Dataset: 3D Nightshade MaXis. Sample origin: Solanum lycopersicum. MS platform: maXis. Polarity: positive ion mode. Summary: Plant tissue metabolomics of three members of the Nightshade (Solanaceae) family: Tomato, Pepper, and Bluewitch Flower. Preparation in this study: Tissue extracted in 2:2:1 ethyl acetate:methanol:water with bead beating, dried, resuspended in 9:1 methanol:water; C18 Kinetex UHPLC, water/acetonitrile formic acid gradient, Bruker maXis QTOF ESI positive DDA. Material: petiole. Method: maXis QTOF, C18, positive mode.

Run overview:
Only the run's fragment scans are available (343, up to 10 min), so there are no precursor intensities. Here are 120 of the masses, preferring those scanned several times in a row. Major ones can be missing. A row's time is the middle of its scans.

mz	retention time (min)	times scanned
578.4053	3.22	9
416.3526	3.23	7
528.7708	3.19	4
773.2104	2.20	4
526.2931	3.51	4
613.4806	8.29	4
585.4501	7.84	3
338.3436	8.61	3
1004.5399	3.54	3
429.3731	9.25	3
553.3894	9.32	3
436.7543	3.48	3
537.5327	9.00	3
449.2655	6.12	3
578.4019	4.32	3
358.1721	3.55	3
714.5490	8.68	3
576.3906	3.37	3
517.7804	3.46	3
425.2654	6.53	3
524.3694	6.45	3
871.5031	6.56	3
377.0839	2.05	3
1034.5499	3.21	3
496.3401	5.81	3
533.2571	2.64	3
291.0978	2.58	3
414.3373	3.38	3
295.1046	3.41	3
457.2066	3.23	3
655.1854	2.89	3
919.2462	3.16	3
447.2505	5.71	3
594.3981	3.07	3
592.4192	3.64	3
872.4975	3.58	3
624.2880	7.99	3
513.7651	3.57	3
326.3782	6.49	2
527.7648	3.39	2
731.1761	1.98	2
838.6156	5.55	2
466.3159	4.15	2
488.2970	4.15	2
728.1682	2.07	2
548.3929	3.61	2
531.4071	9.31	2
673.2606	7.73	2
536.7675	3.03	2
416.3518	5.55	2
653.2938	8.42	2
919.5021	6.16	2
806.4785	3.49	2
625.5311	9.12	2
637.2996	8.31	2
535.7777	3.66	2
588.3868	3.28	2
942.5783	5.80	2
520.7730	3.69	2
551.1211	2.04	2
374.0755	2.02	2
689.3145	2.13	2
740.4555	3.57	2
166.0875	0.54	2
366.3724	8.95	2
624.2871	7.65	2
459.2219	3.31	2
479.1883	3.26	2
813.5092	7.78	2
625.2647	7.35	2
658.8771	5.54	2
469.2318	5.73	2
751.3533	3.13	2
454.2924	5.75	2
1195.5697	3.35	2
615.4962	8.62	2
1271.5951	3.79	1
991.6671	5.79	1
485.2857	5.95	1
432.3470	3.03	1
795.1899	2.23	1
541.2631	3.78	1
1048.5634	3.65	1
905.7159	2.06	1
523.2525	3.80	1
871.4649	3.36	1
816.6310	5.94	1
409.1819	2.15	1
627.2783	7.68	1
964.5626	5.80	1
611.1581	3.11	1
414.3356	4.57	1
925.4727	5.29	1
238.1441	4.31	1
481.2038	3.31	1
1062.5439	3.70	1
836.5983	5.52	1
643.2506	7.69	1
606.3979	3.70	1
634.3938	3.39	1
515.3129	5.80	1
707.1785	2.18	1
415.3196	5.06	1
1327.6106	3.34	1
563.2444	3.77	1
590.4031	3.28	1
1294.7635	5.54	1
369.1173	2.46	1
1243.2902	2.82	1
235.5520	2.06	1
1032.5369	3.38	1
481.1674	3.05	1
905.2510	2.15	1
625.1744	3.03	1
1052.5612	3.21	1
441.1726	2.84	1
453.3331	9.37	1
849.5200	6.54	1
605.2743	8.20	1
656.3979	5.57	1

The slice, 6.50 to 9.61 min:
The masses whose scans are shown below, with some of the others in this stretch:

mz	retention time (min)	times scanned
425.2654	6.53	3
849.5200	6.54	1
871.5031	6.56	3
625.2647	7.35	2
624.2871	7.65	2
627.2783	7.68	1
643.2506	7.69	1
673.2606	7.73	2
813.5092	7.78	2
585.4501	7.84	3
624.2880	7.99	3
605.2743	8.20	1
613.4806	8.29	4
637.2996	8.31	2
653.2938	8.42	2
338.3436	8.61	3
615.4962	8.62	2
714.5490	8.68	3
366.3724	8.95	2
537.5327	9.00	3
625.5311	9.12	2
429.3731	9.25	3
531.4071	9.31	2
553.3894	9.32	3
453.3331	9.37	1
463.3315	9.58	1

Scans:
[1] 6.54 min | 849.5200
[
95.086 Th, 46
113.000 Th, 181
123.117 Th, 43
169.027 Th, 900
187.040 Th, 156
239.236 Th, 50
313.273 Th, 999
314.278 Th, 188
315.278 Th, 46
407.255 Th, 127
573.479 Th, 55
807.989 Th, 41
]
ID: Best ion formula, uncertain: C40H83O14P2+. Estimated probability 0.67.
Fragment ions:
- m/z 313.273 C19H37O3+
- m/z 239.236 C16H31O+
- m/z 187.040 C11H7O3+
- m/z 169.027 C4H10O5P+
- m/z 123.117 C9H15+
- m/z 113.000 CH6O4P+
- m/z 95.086 C7H11+

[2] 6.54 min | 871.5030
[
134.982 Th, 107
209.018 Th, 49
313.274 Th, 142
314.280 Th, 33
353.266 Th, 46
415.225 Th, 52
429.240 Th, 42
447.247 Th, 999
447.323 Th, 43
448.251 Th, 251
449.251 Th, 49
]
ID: Best ion formula, uncertain: C40H82NaO14P2+. Estimated probability 0.74.
Fragment ions:
- m/z 353.266 C19H38NaO4+
- m/z 313.274 C19H37O3+
- m/z 134.982 CH5NaO4P+

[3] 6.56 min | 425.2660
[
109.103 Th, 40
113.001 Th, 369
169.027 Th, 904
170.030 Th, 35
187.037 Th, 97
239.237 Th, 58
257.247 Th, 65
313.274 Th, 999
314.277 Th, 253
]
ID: [M+H]+ of C20H41O7P; a weak lead is CCCCCCCCCCCCCCCC(=O)OCC(O)COP(=O)(O)OC or something close to it. Estimated probability 0.62. Likely class: Glycerophospholipids.
Fragment ions:
- m/z 313.274 C19H37O3+
- m/z 257.247 C16H33O2+
- m/z 239.237 C16H31O+
- m/z 187.037 C4H12O6P+
- m/z 169.027 C4H10O5P+
- m/z 113.001 CH6O4P+
- m/z 109.103 C8H13+

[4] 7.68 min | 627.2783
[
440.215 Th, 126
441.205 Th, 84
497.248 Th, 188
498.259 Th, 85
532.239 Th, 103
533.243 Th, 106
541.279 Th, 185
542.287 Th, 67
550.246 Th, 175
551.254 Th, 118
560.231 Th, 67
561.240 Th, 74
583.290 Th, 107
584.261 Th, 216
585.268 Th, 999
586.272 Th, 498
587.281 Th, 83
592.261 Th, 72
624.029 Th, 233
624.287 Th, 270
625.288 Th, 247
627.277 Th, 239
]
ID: Precursor loses C2H2O to 585.268, CO2 to 583.290, C3H2O3 to 541.279. Formula: undetermined. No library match.

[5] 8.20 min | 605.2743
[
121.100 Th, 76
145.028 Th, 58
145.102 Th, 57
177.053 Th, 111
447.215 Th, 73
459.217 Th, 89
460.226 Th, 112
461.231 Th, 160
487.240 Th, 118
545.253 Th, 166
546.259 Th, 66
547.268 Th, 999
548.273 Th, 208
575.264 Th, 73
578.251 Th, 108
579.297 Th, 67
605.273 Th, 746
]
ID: Precursor loses C2H4O2 to 545.253. Low-mass fragments fit 145.102 C11H13+. Formula: undetermined. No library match.

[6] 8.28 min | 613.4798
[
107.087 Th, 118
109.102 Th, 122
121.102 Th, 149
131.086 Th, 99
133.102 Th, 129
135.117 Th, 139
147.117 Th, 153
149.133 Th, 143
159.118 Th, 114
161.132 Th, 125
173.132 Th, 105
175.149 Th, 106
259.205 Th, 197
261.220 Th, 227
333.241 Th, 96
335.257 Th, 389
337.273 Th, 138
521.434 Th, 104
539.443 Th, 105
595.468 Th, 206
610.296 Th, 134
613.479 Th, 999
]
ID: Low-mass fragments fit 159.118 C12H15+, 149.133 C11H17+, 147.117 C11H15+, 133.102 C10H13+, 121.102 C9H13+, 109.102 C8H13+, 107.087 C8H11+. Tentative formulas, best first: C34H65N2O7+ 0.47; C37H66NaO5+ 0.09. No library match.

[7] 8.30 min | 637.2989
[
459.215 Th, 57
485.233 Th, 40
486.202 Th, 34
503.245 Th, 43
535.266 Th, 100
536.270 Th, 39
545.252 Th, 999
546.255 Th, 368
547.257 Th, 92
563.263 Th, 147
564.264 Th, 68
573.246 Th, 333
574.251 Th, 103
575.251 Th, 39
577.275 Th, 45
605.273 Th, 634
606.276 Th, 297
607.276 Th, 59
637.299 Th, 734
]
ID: C37H41N4O6+; most likely C37H40N4O6 as [M+H]+. No structure assigned. Estimated probability 0.98.
Chance of each structure for C37H40N4O6 [M+H]+:
- C=Cc1c(C)c2cc3[nH]c(cc4nc(c(CC(=O)OC)c5nc(cc1[nH]2)C(C)=C5C(=O)OC)C(CCC(=O)OC)C4C)c(C)c3C=C, p=33%
- C=Cc1cc2cc3[nH]c(cc4nc(cc5nc(cc1[nH]2)C(C)=C5CCC(=O)OC)C(CCC(=O)OC)=C4C)c(C)c3CCC(=O)OC, p=3%
- other, p=64%
Fragment ions:
- m/z 637.299 C37H41N4O6+ precursor
- m/z 605.273 C36H37N4O5+
- m/z 577.275 C36H37N2O5+
- m/z 573.246 C36H33N2O5+
- m/z 563.263 C34H35N4O4+
- m/z 535.266 C34H35N2O4+

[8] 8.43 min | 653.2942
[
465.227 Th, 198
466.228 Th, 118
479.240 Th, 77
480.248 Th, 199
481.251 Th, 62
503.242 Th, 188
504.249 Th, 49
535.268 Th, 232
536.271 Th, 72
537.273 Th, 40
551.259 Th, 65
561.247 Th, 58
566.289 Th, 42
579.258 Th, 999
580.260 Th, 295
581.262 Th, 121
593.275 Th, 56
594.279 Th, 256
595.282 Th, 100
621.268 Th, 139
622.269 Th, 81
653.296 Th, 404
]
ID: C37H41N4O7+; most likely C37H40N4O7 as [M+H]+. No structure assigned. Estimated probability 0.78.
Chance of each structure for C37H40N4O7 [M+H]+:
- C=Cc1c2[nH]c(c1C)C=C1N=C(C(=C(O)C(=O)OC)C3=NC(=CC4=NC(=C2)C(C)=C4CC)C(C)=C3C(=O)OC)C(CCC(=O)OC)C1C, p=13%
- other, p=87%
Fragment ions:
- m/z 653.296 C37H41N4O7+ precursor
- m/z 621.268 C36H37N4O6+
- m/z 593.275 C35H37N4O5+
- m/z 579.258 C34H35N4O5+
- m/z 561.247 C34H33N4O4+
- m/z 551.259 C34H35N2O5+
- m/z 503.242 C31H35O6+

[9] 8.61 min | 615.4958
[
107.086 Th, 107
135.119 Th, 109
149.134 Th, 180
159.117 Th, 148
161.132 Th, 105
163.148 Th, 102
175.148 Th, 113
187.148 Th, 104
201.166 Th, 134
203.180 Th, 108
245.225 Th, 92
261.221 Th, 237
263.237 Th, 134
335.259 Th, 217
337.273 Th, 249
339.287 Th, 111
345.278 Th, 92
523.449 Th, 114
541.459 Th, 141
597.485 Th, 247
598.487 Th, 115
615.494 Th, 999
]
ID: Precursor loses H2O to 597.485. Tentative formulas, best first: C34H67N2O7+ 0.62; C37H68NaO5+ 0.37. The first would be C34H66N2O7 as [M+H]+. Assuming C34H67N2O7+: peaks explained: 597.485 C34H65N2O6+, 541.459 C31H61N2O5+, 523.449 C31H59N2O4+, 345.278 C18H37N2O4+, 263.237 C18H31O+, 261.221 C18H29O+, 245.225 C13H29N2O2+, 203.180 C15H23+, 201.166 C15H21+, 187.148 C14H19+, 175.148 C13H19+, 163.148 C12H19+, 161.132 C12H17+, 159.117 C12H15+, 149.134 C11H17+, 135.119 C10H15+, 107.086 C8H11+. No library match.

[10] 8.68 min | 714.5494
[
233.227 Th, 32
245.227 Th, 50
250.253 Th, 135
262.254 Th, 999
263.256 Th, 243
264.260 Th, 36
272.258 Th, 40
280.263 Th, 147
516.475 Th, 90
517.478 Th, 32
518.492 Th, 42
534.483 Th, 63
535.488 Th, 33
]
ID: A weak lead: HexCer 34:2;O3, C40H75NO9, [M+H]+. Estimated probability 0.53.
Fragment ions:
- m/z 518.492 C34H64NO2+
- m/z 280.263 C18H34NO+
- m/z 272.258 C16H34NO2+
- m/z 262.254 C18H32N+
- m/z 250.253 C17H32N+
- m/z 245.227 C18H29+

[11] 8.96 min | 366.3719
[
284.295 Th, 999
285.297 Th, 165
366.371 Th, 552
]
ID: Likely N-cyclohexyloctadecanamide, CCCCCCCCCCCCCCCCCC(=O)NC1CCCCC1 or a close isomer (C24H47NO, [M+H]+). Estimated probability 0.77. Likely class: Fatty Acyls.
Fragment ions:
- m/z 366.371 C24H48NO+ precursor
- m/z 284.295 C18H38NO+

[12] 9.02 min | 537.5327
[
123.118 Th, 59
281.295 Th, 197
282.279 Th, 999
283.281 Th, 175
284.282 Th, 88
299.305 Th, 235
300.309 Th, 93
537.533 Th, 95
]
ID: [M+H]+ of C34H68N2O2; a weak lead is N-[2-(hexadecanoylamino)ethyl]hexadecanamide, CCCCCCCCCCCCCCCC(=O)NCCNC(=O)CCCCCCCCCCCCCCC or something close to it. Estimated probability 0.68.
Fragment ions:
- m/z 537.533 C34H69N2O2+ precursor
- m/z 299.305 C18H39N2O+
- m/z 282.279 C18H36NO+
- m/z 281.295 C18H37N2+
- m/z 123.118 C9H15+

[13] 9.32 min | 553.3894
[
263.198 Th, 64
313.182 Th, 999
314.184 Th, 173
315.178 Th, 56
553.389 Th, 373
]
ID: C30H58NaO5S+; most likely C30H58O5S as [M+Na]+. No structure assigned. Estimated probability 0.71.
Chance of each structure for C30H58O5S [M+Na]+:
- Didodecyl 3,3'-sulphinylbispropionate, CCCCCCCCCCCCOC(=O)CC[S+]([O-])CCC(=O)OCCCCCCCCCCCC, p=37%
- other, p=63%
Fragment ions:
- m/z 553.389 C30H58NaO5S+ precursor
- m/z 263.198 C15H28NaO2+

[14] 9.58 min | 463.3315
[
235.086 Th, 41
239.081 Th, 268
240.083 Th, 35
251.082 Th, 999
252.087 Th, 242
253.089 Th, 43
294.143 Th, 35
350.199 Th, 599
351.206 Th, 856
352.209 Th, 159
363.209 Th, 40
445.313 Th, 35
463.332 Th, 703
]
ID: [M+H]+ of C30H42N2O2; a weak lead is 1,4-bis(octylamino)anthracene-9,10-dione, CCCCCCCCNc1ccc(NCCCCCCCC)c2c1C(=O)c1ccccc1C2=O or something close to it. Estimated probability 0.52. Likely class: Anthracenes.
Chance of each structure for C30H42N2O2 [M+H]+:
- 1,4-bis(octylamino)anthracene-9,10-dione, CCCCCCCCNc1ccc(NCCCCCCCC)c2c1C(=O)c1ccccc1C2=O, p=26%
- 1,4-bis(2-ethylhexylamino)anthracene-9,10-dione, CCCCC(CC)CNc1ccc(NCC(CC)CCCC)c2c1C(=O)c1ccccc1C2=O, p=26%
- other, p=48%
Fragment ions:
- m/z 463.332 C30H43N2O2+ precursor
- m/z 363.209 C23H27N2O2+
- m/z 351.206 C22H27N2O2+
- m/z 251.082 C15H11N2O2+
- m/z 239.081 C14H11N2O2+
- m/z 235.086 C15H11N2O+

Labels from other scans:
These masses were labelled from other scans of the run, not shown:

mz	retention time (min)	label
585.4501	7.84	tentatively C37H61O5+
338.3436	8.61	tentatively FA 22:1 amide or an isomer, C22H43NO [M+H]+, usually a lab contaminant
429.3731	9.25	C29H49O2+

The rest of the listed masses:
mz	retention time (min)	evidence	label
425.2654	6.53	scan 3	tentatively CCCCCCCCCCCCCCCC(=O)OCC(O)COP(=O)(O)OC or an isomer, C20H41O7P [M+H]+
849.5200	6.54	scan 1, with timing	probably [2M+H]+ of the molecule that gives 425.2654 (tentatively CCCCCCCCCCCCCCCC(=O)OCC(O)COP(=O)(O)OC or an isomer)
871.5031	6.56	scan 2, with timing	probably [2M+Na]+ of the molecule that gives 425.2654 (tentatively CCCCCCCCCCCCCCCC(=O)OCC(O)COP(=O)(O)OC or an isomer)
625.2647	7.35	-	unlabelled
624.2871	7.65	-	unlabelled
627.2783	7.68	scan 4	unlabelled
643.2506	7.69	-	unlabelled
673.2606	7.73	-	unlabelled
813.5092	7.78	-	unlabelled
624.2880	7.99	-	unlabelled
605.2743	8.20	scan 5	unlabelled
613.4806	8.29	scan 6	unlabelled
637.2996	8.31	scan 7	probably C37H40N4O6 [M+H]+
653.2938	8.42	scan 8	probably C37H40N4O7 [M+H]+
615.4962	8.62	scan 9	unlabelled
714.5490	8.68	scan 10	tentatively HexCer 34:2;O3, C40H75NO9 [M+H]+
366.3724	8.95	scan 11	likely N-cyclohexyloctadecanamide or an isomer, C24H47NO [M+H]+, usually a lab contaminant
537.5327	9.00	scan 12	tentatively N-[2-(hexadecanoylamino)ethyl]hexadecanamide or an isomer, C34H68N2O2 [M+H]+, usually a lab contaminant
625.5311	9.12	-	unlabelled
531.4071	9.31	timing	probably [M+H]+ of the molecule that gives 553.3894 (C30H58O5S)
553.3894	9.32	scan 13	probably C30H58O5S [M+Na]+
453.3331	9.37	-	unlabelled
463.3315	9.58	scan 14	tentatively 1,4-bis(octylamino)anthracene-9,10-dione or an isomer, C30H42N2O2 [M+H]+, usually a lab contaminant

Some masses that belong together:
- At 6.53 min, 3 masses probably come from one molecule, tentatively CCCCCCCCCCCCCCCC(=O)OCC(O)COP(=O)(O)OC or an isomer (C20H41O7P): 425.2654 [M+H]+, 849.5200 [2M+H]+ and 871.5031 [2M+Na]+.
- At 9.32 min, 2 masses probably come from one molecule, C30H58O5S: 553.3894 [M+Na]+ and 531.4071 [M+H]+.